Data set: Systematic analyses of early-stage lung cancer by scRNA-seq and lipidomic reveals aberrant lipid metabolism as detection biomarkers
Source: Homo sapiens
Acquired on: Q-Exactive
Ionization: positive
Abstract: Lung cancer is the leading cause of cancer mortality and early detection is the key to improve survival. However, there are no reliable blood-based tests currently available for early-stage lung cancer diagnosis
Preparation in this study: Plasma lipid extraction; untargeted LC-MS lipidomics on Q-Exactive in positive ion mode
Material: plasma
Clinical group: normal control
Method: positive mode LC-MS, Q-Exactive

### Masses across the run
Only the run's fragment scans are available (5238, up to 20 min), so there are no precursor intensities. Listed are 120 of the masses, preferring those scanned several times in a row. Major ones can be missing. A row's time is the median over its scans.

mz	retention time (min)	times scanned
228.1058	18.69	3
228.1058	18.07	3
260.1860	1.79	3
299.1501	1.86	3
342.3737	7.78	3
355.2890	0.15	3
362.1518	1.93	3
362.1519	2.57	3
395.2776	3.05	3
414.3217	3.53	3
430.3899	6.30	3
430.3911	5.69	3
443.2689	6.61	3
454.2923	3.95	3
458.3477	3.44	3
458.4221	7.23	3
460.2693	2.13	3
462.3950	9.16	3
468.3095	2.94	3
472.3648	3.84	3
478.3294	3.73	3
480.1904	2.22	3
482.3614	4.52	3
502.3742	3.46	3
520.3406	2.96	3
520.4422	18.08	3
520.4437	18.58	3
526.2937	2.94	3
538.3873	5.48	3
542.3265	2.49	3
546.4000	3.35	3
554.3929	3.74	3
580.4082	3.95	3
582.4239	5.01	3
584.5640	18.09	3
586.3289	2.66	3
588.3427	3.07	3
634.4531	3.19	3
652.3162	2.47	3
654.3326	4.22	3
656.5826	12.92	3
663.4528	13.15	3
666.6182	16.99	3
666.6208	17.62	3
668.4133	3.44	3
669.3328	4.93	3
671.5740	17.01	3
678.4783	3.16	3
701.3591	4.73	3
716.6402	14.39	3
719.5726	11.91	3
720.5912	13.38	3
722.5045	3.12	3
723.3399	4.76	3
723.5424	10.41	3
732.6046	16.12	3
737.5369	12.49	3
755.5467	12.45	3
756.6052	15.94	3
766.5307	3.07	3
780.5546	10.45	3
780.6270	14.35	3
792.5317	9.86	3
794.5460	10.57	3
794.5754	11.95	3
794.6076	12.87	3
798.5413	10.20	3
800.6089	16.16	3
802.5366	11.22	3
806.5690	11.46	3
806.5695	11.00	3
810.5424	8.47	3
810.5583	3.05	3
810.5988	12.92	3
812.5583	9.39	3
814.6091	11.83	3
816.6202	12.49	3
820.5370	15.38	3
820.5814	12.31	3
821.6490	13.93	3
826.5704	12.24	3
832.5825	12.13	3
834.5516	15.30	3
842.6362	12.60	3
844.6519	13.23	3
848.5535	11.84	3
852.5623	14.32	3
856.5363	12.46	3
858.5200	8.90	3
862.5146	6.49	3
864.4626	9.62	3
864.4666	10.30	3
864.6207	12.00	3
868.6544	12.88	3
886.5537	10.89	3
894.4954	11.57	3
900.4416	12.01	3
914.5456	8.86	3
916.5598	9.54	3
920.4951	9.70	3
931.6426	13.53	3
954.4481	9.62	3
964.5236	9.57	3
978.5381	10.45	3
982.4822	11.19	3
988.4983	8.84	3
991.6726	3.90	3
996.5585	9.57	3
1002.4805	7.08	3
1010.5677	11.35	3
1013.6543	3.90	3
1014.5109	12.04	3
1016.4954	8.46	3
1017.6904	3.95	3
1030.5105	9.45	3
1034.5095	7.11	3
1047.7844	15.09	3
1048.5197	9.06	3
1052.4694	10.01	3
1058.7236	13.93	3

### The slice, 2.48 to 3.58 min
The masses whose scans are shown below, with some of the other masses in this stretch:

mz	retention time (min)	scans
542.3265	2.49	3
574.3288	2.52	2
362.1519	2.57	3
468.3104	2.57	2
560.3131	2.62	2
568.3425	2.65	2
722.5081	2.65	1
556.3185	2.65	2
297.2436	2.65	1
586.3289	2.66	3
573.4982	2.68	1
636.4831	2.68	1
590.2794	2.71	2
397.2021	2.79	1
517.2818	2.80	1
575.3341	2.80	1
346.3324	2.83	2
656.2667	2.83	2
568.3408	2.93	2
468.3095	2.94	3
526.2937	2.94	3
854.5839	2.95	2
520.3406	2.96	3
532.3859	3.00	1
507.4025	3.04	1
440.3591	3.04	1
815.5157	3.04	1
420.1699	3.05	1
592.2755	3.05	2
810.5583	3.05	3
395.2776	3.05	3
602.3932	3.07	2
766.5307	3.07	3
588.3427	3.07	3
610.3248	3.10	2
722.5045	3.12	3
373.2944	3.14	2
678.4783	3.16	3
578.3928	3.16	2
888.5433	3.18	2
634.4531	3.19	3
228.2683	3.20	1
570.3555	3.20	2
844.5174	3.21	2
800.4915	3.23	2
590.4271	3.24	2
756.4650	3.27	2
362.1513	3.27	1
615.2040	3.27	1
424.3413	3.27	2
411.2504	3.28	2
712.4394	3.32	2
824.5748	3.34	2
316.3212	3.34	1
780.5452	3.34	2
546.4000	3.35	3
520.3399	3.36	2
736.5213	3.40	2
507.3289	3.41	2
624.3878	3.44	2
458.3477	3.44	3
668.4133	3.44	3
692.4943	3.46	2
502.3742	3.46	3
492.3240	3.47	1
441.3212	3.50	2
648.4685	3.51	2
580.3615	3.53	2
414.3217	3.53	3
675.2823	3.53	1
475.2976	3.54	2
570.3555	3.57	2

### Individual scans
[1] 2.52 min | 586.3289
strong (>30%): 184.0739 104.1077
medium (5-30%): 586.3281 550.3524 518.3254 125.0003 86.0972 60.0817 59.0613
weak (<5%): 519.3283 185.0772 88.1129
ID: Small ions: 104.1077 C5H14NO+, 86.0972 C5H12N+, 60.0817 C3H10N+, 59.0613 C2H7N2+. Often a marker: 104.1077 (choline); isomers are possible. Tentative formulas, best first: C35H44N3O5+, score 0.24.

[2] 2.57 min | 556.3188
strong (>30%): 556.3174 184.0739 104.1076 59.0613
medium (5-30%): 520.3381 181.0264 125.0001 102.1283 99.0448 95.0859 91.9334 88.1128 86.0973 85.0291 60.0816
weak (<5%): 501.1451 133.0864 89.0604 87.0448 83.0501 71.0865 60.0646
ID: Small ions: 104.1076 C5H14NO+, 102.1283 C6H16N+, 95.0859 C7H11+, 88.1128 C5H14N+, 86.0973 C5H12N+, 85.0291 C4H5O2+, 60.0816 C3H10N+, 59.0613 C2H7N2+. Often a marker: 104.1076 (choline); isomers are possible.

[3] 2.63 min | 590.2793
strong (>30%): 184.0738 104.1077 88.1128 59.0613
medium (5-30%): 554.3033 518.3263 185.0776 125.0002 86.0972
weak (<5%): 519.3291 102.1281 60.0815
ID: Tentative formulas, best first: C32H45KN3O3S+, score 0.63. Top candidate: [M+K]+ of C32H45N3O3S. Assuming C32H45KN3O3S+: assigned ions: 104.1077 C5H14NO+, 102.1281 C6H16N+, 88.1128 C5H14N+, 86.0972 C5H12N+, 60.0815 C3H10N+, 59.0613 C2H7N2+.

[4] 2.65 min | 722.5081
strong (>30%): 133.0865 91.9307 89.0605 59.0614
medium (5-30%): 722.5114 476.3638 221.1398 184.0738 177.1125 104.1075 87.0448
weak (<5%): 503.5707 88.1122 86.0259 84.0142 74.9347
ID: Ion C37H72NO12+, likely [M+NH4]+ of C37H68O12; structure open. A better scan would help confirm this. Estimated probability 0.72.
Structure candidates for C37H68O12 [M+NH4]+, most likely first:
  CCCCCCCCCc1ccc(OCCOCCOCCOCCOCCOCCOCCOCCOCCOCCOCCO)cc1: 0.36
  something else: 0.64
Peak formulas, by exact mass:
  722.5114 = C37H72NO12+ precursor
  476.3638 = C25H50NO7+
  221.1398 = C10H21O5+
  177.1125 = C8H17O4+
  133.0865 = C6H13O3+
  89.0605 = C4H9O2+
  87.0448 = C4H7O2+

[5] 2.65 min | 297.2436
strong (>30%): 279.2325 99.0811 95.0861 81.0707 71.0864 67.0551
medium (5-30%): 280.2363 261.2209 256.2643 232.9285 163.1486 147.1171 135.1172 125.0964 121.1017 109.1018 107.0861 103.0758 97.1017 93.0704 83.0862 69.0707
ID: The ion is C18H33O3+. Estimated probability 1.00.
Peak formulas, by exact mass:
  279.2325 = C18H31O2+ (H2O lost)
  261.2209 = C18H29O+ (2 H2O lost)
  163.1486 = C12H19+
  147.1171 = C11H15+
  135.1172 = C10H15+
  125.0964 = C8H13O+
  121.1017 = C9H13+
  109.1018 = C8H13+
  107.0861 = C8H11+
  103.0758 = C5H11O2+
  99.0811 = C6H11O+
  97.1017 = C7H13+
  95.0861 = C7H11+
  93.0704 = C7H9+
  83.0862 = C6H11+
  81.0707 = C6H9+
  71.0864 = C5H11+
  69.0707 = C5H9+
  67.0551 = C5H7+

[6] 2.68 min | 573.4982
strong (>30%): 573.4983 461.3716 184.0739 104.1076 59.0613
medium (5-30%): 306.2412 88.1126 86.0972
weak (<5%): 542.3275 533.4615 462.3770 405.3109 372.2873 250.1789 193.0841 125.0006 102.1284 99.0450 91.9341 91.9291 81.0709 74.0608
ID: Small ions: 104.1076 C5H14NO+, 88.1126 C5H14N+, 86.0972 C5H12N+, 59.0613 C2H7N2+. Often a marker: 104.1076 (choline); isomers are possible.

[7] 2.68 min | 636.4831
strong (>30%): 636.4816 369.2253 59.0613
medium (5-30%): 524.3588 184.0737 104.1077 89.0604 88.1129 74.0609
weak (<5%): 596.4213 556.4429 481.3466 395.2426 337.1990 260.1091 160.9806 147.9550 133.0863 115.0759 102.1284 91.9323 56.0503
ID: Small ions: 104.1077 C5H14NO+, 89.0604 C4H9O2+, 88.1129 C5H14N+, 74.0609 C3H8NO+, 59.0613 C2H7N2+. Often a marker: 89.0604 (polyethylene glycol unit); isomers are possible.

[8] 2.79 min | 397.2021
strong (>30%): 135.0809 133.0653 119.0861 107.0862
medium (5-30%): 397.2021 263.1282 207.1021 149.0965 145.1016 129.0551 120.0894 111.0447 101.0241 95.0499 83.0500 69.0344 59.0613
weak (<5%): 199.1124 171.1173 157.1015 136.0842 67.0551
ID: Tentative composition C24H29O5+. Estimated probability 0.74.
Peak formulas, by exact mass:
  397.2021 = C24H29O5+ precursor
  263.1282 = C15H19O4+
  207.1021 = C12H15O3+
  199.1124 = C14H15O+
  171.1173 = C13H15+
  157.1015 = C12H13+
  149.0965 = C10H13O+
  145.1016 = C11H13+
  135.0809 = C9H11O+
  133.0653 = C9H9O+
  129.0551 = C6H9O3+
  119.0861 = C9H11+
  111.0447 = C6H7O2+
  107.0862 = C8H11+
  101.0241 = C4H5O3+
  95.0499 = C6H7O+
  83.0500 = C5H7O+
  69.0344 = C4H5O+
  67.0551 = C5H7+

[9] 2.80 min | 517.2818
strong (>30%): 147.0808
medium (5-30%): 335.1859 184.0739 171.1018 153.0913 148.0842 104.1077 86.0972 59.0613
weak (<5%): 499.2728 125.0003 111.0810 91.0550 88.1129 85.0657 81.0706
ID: Ion C29H41O8+, likely [M+H]+ of C29H40O8; structure open. Estimated probability 0.82.
Peak formulas, by exact mass:
  335.1859 = C19H27O5+
  171.1018 = C9H15O3+
  153.0913 = C9H13O2+
  147.0808 = C10H11O+
  111.0810 = C7H11O+
  91.0550 = C7H7+

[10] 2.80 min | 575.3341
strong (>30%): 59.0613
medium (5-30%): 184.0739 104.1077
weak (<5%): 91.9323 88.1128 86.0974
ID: Small ions: 104.1077 C5H14NO+, 59.0613 C2H7N2+.

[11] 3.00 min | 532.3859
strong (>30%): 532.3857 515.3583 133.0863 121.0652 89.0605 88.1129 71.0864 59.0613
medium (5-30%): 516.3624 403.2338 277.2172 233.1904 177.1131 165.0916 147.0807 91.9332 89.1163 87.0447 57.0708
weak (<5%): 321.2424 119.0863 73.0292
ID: The ion is C28H54NO8+. Estimated probability 1.00.
Peak formulas, by exact mass:
  532.3857 = C28H54NO8+ precursor
  515.3583 = C28H51O8+ (NH3 lost)
  403.2338 = C20H35O8+
  277.2172 = C18H29O2+
  233.1904 = C16H25O+
  165.0916 = C10H13O2+
  147.0807 = C10H11O+
  121.0652 = C8H9O+
  119.0863 = C9H11+
  87.0447 = C4H7O2+
  73.0292 = C3H5O2+
  71.0864 = C5H11+
  57.0708 = C4H9+

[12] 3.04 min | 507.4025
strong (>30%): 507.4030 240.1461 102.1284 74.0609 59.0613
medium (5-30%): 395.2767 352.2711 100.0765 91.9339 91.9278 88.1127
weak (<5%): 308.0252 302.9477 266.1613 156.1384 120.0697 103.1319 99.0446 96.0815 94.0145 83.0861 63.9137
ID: Small ions: 102.1284 C6H16N+, 88.1127 C5H14N+, 74.0609 C3H8NO+, 59.0613 C2H7N2+. Tentative formulas, best first: C26H55N2O7+, score 0.08.

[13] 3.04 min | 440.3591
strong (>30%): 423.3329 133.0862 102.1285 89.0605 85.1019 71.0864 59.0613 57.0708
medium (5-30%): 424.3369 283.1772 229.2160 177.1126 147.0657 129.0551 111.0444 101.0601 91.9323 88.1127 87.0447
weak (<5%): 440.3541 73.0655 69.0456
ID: The ion is C22H50NO7+. Estimated probability 0.99.
Peak formulas, by exact mass:
  423.3329 = C22H47O7+ (NH3 lost)
  283.1772 = C12H27O7+
  229.2160 = C14H29O2+
  177.1126 = C8H17O4+
  147.0657 = C6H11O4+
  133.0862 = C6H13O3+
  129.0551 = C6H9O3+
  111.0444 = C6H7O2+
  101.0601 = C5H9O2+
  89.0605 = C4H9O2+
  87.0447 = C4H7O2+
  85.1019 = C6H13+
  71.0864 = C5H11+
  57.0708 = C4H9+

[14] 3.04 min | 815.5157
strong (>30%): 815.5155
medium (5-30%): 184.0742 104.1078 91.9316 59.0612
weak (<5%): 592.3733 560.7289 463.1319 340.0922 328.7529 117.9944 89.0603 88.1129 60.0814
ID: Small ions: 104.1078 C5H14NO+, 89.0603 C4H9O2+, 88.1129 C5H14N+, 60.0814 C3H10N+, 59.0612 C2H7N2+. Often a marker: 104.1078 (choline), 89.0603 (polyethylene glycol unit); isomers are possible.

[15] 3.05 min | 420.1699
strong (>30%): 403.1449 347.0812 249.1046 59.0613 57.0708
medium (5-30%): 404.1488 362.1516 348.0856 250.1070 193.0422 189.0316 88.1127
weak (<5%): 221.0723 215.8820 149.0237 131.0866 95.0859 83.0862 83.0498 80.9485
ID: Neutral losses: NH3 to 403.1449. Small ions: 88.1127 C5H14N+, 59.0613 C2H7N2+, 57.0708 C4H9+. Tentative formulas, best first: C21H27ClN3O4+, score 0.09.

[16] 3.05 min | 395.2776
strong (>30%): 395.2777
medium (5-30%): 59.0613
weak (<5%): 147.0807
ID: The ion is C21H40NaO5+. Another ion of the same compound would help confirm this.

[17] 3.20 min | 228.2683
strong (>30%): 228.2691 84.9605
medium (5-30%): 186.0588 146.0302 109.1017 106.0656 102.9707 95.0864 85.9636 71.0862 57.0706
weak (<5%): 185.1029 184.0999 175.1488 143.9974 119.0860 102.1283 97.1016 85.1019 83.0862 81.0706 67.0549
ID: The ion is C15H34N+.

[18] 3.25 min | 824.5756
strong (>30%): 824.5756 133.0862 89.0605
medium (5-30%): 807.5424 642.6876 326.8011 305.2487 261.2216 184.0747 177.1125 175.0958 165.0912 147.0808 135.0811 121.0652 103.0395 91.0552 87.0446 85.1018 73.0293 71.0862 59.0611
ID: Ion C42H82NO14+, likely [M+NH4]+ of C42H78O14; structure open. Estimated probability 0.91.
Structure candidates for C42H78O14 [M+NH4]+, most likely first:
  CCCCCCCCCCc1ccc(OCCOCCOCCOCCOCCOCCOCCOCCOCCOCCOCCOCCOCCO)cc1 (in silico): 0.13
  something else: 0.87
Peak formulas, by exact mass:
  824.5756 = C42H82NO14+ precursor
  305.2487 = C20H33O2+
  261.2216 = C18H29O+
  177.1125 = C8H17O4+
  165.0912 = C10H13O2+
  147.0808 = C10H11O+
  135.0811 = C9H11O+
  133.0862 = C6H13O3+
  121.0652 = C8H9O+
  103.0395 = C4H7O3+
  91.0552 = C7H7+
  89.0605 = C4H9O2+
  87.0446 = C4H7O2+
  85.1018 = C6H13+
  73.0293 = C3H5O2+
  71.0862 = C5H11+

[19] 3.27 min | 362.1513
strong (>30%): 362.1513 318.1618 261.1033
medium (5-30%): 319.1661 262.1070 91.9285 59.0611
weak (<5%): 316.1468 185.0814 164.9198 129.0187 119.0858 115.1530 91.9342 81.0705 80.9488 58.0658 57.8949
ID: [M+H]+ of C18H20FN3O4, probably Levofloxacin, CC1COc2c(N3CCN(C)CC3)c(F)cc3c(=O)c(C(=O)O)cn1c23. Estimated probability 0.75.
Structure candidates for C18H20FN3O4 [M+H]+, most likely first:
  Levofloxacin, CC1COc2c(N3CCN(C)CC3)c(F)cc3c(=O)c(C(=O)O)cn1c23: 0.75
  CC1C(C(=O)O)Oc2c(N3CCN(C)CC3)c(F)cc3c(=O)ccn1c23: 0.05
  CC1COc2c(F)c(N3CCN(C)CC3)cc3c(=O)c(C(=O)O)cn1c23: 0.03
  CC1Cc2c(N3CCN(C)CC3)c(F)cc3c(=O)c(OC(=O)O)cn1c23: 0.03
  something else: 0.14
Peak formulas, by exact mass:
  362.1513 = C18H21FN3O4+ precursor
  318.1618 = C17H21FN3O2+ (CO2 lost)
  316.1468 = C17H19FN3O2+ (CH2O2 lost)
  81.0705 = C6H9+
  59.0611 = C2H7N2+
  58.0658 = C3H8N+

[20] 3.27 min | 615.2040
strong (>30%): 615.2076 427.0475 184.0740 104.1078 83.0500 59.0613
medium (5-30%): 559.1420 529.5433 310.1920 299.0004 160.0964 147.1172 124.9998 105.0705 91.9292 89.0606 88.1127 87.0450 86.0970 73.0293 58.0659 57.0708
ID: Neutral losses: C4H8 to 559.1420. Small ions: 105.0705 C8H9+, 104.1078 C5H14NO+, 89.0606 C4H9O2+, 88.1127 C5H14N+, 87.0450 C4H7O2+, 86.0970 C5H12N+, 73.0293 C3H5O2+, 59.0613 C2H7N2+, 58.0659 C3H8N+, 57.0708 C4H9+. Often a marker: 104.1078 (choline); isomers are possible.

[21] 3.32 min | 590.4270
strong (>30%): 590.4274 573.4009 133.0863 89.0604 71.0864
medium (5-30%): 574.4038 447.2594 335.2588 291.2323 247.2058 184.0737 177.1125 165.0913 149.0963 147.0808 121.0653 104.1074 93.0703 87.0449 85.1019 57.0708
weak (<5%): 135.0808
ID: The ion is C31H60NO9+. Estimated probability 0.90.
Peak formulas, by exact mass:
  590.4274 = C31H60NO9+ precursor
  573.4009 = C31H57O9+ (NH3 lost)
  447.2594 = C22H39O9+
  291.2323 = C19H31O2+
  247.2058 = C17H27O+
  165.0913 = C10H13O2+
  149.0963 = C10H13O+
  147.0808 = C10H11O+
  135.0808 = C9H11O+
  121.0653 = C8H9O+
  93.0703 = C7H9+
  87.0449 = C4H7O2+
  85.1019 = C6H13+
  71.0864 = C5H11+
  57.0708 = C4H9+

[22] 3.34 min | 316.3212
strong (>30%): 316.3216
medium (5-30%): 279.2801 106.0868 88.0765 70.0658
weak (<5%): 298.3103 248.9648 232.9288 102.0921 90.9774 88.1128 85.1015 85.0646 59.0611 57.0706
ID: The ion is C19H42NO2+. Estimated probability 1.00.
Peak formulas, by exact mass:
  316.3216 = C19H42NO2+ precursor
  298.3103 = C19H40NO+ (H2O lost)
  85.1015 = C6H13+
  85.0646 = C5H9O+
  57.0706 = C4H9+

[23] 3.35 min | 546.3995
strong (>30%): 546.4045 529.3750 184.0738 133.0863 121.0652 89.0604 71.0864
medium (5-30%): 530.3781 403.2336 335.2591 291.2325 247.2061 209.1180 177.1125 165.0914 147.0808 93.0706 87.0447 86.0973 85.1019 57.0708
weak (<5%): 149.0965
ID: Precursor ion composition C29H56NO8+; no structure assigned.
Peak formulas, by exact mass:
  546.4045 = C29H56NO8+ precursor
  529.3750 = C29H53O8+ (NH3 lost)
  403.2336 = C20H35O8+
  291.2325 = C19H31O2+
  247.2061 = C17H27O+
  209.1180 = C12H17O3+
  165.0914 = C10H13O2+
  149.0965 = C10H13O+
  147.0808 = C10H11O+
  121.0652 = C8H9O+
  93.0706 = C7H9+
  87.0447 = C4H7O2+
  85.1019 = C6H13+
  71.0864 = C5H11+
  57.0708 = C4H9+

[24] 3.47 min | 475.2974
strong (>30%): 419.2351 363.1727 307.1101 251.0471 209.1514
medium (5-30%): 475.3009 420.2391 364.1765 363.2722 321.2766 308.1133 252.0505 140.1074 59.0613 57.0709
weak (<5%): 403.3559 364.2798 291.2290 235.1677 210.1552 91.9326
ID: Ion C28H44O4P+, likely [M+H]+ of C28H43O4P; structure open. Estimated probability 0.92.
Structure candidates for C28H43O4P [M+H]+, most likely first:
  bis(2,4-ditert-butylphenyl) hydrogen phosphate, CC(C)(C)c1ccc(OP(=O)(O)Oc2ccc(C(C)(C)C)cc2C(C)(C)C)c(C(C)(C)C)c1: 0.49
  bis(3,5-ditert-butylphenyl) hydrogen phosphate, CC(C)(C)c1cc(OP(=O)(O)Oc2cc(C(C)(C)C)cc(C(C)(C)C)c2)cc(C(C)(C)C)c1: 0.04
  CC(C)(C)CC(C)(C)c1ccc(OP(=O)(O)Oc2ccc(C(C)(C)CC(C)(C)C)cc2)cc1: 0.04
  bis(2,6-ditert-butylphenyl) hydrogen phosphate, CC(C)(C)c1cccc(C(C)(C)C)c1OP(=O)(O)Oc1c(C(C)(C)C)cccc1C(C)(C)C: 0.03
  something else: 0.40
Peak formulas, by exact mass:
  475.3009 = C28H44O4P+ precursor
  419.2351 = C24H36O4P+ (C4H8 lost)
  363.2722 = C26H35O+
  363.1727 = C20H28O4P+
  307.1101 = C16H20O4P+
  251.0471 = C12H12O4P+
  57.0709 = C4H9+

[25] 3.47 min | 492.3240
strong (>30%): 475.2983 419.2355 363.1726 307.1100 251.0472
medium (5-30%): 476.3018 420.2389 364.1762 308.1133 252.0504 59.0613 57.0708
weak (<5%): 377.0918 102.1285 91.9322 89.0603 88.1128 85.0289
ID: Comes out with scan 24, and the two masses fit one molecule, C28H43O4P, as [M+H]+ there and [M+NH4]+ here. Tentatively bis(2,4-ditert-butylphenyl) hydrogen phosphate, CC(C)(C)c1ccc(OP(=O)(O)Oc2ccc(C(C)(C)C)cc2C(C)(C)C)c(C(C)(C)C)c1 (C28H43O4P, [M+NH4]+). Estimated probability 0.63. Likely class: Organic phosphoric acids and derivatives.
Structure candidates for C28H43O4P [M+NH4]+, most likely first:
  bis(2,4-ditert-butylphenyl) hydrogen phosphate, CC(C)(C)c1ccc(OP(=O)(O)Oc2ccc(C(C)(C)C)cc2C(C)(C)C)c(C(C)(C)C)c1: 0.63
  bis(2,6-ditert-butylphenyl) hydrogen phosphate, CC(C)(C)c1cccc(C(C)(C)C)c1OP(=O)(O)Oc1c(C(C)(C)C)cccc1C(C)(C)C: 0.04
  bis(3,5-ditert-butylphenyl) hydrogen phosphate, CC(C)(C)c1cc(OP(=O)(O)Oc2cc(C(C)(C)C)cc(C(C)(C)C)c2)cc(C(C)(C)C)c1: 0.03
  something else: 0.30
Peak formulas, by exact mass:
  475.2983 = C28H44O4P+ (NH3 lost)
  419.2355 = C24H36O4P+ (C4H11N lost)
  363.1726 = C20H28O4P+
  307.1100 = C16H20O4P+
  251.0472 = C12H12O4P+
  57.0708 = C4H9+

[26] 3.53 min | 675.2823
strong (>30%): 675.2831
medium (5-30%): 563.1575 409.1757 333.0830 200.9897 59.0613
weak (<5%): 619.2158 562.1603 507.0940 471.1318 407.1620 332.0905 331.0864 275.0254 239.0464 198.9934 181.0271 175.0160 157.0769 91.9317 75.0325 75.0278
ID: Tentative composition C33H50NaO9P2+. Another ion of the same compound would help confirm this. Estimated probability 0.68.
Peak formulas, by exact mass:
  675.2831 = C33H50NaO9P2+ precursor
  563.1575 = C25H34NaO9P2+
  507.0940 = C21H26NaO9P2+
  471.1318 = C19H30NaO8P2+

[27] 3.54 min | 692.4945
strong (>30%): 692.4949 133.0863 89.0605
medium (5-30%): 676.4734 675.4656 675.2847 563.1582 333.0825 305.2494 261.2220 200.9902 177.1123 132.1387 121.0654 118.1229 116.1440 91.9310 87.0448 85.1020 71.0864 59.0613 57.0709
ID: The ion is C36H70NO11+. Estimated probability 0.98.
Peak formulas, by exact mass:
  692.4949 = C36H70NO11+ precursor
  333.0825 = C13H17O10+
  305.2494 = C20H33O2+
  261.2220 = C18H29O+
  177.1123 = C8H17O4+
  133.0863 = C6H13O3+
  121.0654 = C8H9O+
  89.0605 = C4H9O2+
  87.0448 = C4H7O2+
  85.1020 = C6H13+
  71.0864 = C5H11+
  57.0709 = C4H9+

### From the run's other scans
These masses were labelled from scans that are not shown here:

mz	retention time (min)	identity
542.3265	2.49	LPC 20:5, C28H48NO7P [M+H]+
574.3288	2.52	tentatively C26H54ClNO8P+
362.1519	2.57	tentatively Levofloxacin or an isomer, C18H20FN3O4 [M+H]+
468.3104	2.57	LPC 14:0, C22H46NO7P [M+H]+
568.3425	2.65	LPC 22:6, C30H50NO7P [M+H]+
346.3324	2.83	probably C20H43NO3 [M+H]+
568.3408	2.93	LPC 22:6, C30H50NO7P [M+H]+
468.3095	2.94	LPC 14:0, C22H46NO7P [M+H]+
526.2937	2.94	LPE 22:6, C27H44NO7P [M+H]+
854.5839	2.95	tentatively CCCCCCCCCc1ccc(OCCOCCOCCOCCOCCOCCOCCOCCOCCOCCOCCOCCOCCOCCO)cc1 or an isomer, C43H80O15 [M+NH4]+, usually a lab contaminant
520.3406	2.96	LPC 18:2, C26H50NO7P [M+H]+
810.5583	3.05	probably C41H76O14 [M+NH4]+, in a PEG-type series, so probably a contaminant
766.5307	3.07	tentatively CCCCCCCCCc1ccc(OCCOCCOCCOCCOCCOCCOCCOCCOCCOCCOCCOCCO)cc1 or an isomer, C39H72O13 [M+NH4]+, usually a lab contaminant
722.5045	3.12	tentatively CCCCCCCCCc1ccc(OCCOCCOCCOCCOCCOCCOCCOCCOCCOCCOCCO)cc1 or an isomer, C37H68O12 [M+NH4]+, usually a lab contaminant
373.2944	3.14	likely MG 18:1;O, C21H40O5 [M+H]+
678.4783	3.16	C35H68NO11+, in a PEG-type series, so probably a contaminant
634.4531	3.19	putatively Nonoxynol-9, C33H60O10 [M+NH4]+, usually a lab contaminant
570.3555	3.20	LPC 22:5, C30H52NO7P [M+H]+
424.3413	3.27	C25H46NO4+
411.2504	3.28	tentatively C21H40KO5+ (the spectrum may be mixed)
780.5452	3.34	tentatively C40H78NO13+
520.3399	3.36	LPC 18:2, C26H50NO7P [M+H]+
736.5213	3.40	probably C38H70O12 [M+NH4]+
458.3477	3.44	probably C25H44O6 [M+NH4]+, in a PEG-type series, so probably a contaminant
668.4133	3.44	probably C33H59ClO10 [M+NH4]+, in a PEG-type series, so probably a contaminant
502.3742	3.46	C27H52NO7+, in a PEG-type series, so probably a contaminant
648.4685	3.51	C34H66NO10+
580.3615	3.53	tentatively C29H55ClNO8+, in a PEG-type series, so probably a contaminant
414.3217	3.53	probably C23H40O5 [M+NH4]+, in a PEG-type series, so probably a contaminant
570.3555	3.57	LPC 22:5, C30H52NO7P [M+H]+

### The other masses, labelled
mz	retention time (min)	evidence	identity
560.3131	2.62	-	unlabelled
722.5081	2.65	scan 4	probably C37H68O12 [M+NH4]+
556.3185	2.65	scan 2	unlabelled
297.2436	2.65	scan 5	C18H33O3+
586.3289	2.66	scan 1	unlabelled
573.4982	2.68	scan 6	unlabelled
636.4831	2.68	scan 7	unlabelled
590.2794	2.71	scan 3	unlabelled
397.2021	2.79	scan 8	tentatively C24H29O5+
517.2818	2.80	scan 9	probably C29H40O8 [M+H]+
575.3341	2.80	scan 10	unlabelled
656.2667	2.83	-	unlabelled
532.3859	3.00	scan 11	C28H54NO8+
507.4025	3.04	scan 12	unlabelled
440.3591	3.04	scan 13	C22H50NO7+
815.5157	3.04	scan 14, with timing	probably [M+Na]+ of the molecule that gives 810.5583 (C41H76O14), in a PEG-type series, so probably a contaminant
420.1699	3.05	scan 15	unlabelled
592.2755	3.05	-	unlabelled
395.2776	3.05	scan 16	probably C21H40NaO5+
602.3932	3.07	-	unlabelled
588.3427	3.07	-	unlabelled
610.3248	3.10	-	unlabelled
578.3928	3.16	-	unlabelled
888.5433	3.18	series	likely a PEG-type polymer or detergent, one of a series with steps of C2H4O
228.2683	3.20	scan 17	probably C15H34N+
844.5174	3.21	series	likely a PEG-type polymer or detergent, one of a series with steps of C2H4O
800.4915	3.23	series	likely a PEG-type polymer or detergent, one of a series with steps of C2H4O
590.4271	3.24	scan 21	C31H60NO9+, in a PEG-type series, so probably a contaminant
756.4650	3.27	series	likely a PEG-type polymer or detergent, one of a series with steps of C2H4O
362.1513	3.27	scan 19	likely Levofloxacin, C18H20FN3O4 [M+H]+
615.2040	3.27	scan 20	unlabelled
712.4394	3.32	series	likely a PEG-type polymer or detergent, one of a series with steps of C2H4O
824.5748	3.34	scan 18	probably C42H78O14 [M+NH4]+
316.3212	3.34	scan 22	C19H42NO2+
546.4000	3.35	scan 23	C29H56NO8+, in a PEG-type series, so probably a contaminant
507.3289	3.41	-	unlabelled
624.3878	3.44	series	likely a PEG-type polymer or detergent, one of a series with steps of C2H4O
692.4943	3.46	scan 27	C36H70NO11+
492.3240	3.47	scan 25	tentatively bis(2,4-ditert-butylphenyl) hydrogen phosphate, C28H43O4P [M+NH4]+, usually a lab contaminant
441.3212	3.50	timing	probably [M+H]+ of the molecule that gives 458.3477 (C25H44O6), in a PEG-type series, so probably a contaminant
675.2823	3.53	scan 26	tentatively C33H50NaO9P2+
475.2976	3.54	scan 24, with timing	probably [M+H]+ of the molecule that gives 492.3240 (C28H43O4P), usually a lab contaminant

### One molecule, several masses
- At 3.05 min, 2 masses probably come from one molecule, C41H76O14, in a PEG-type series, so probably a contaminant: 810.5583 [M+NH4]+ and 815.5157 [M+Na]+.
- At 3.44 min, 2 masses probably come from one molecule, C25H44O6, in a PEG-type series, so probably a contaminant: 458.3477 [M+NH4]+ and 441.3212 [M+H]+.
- At 3.47 min, 2 masses probably come from one molecule, tentatively bis(2,4-ditert-butylphenyl) hydrogen phosphate (C28H43O4P), usually a lab contaminant: 492.3240 [M+NH4]+ and 475.2976 [M+H]+.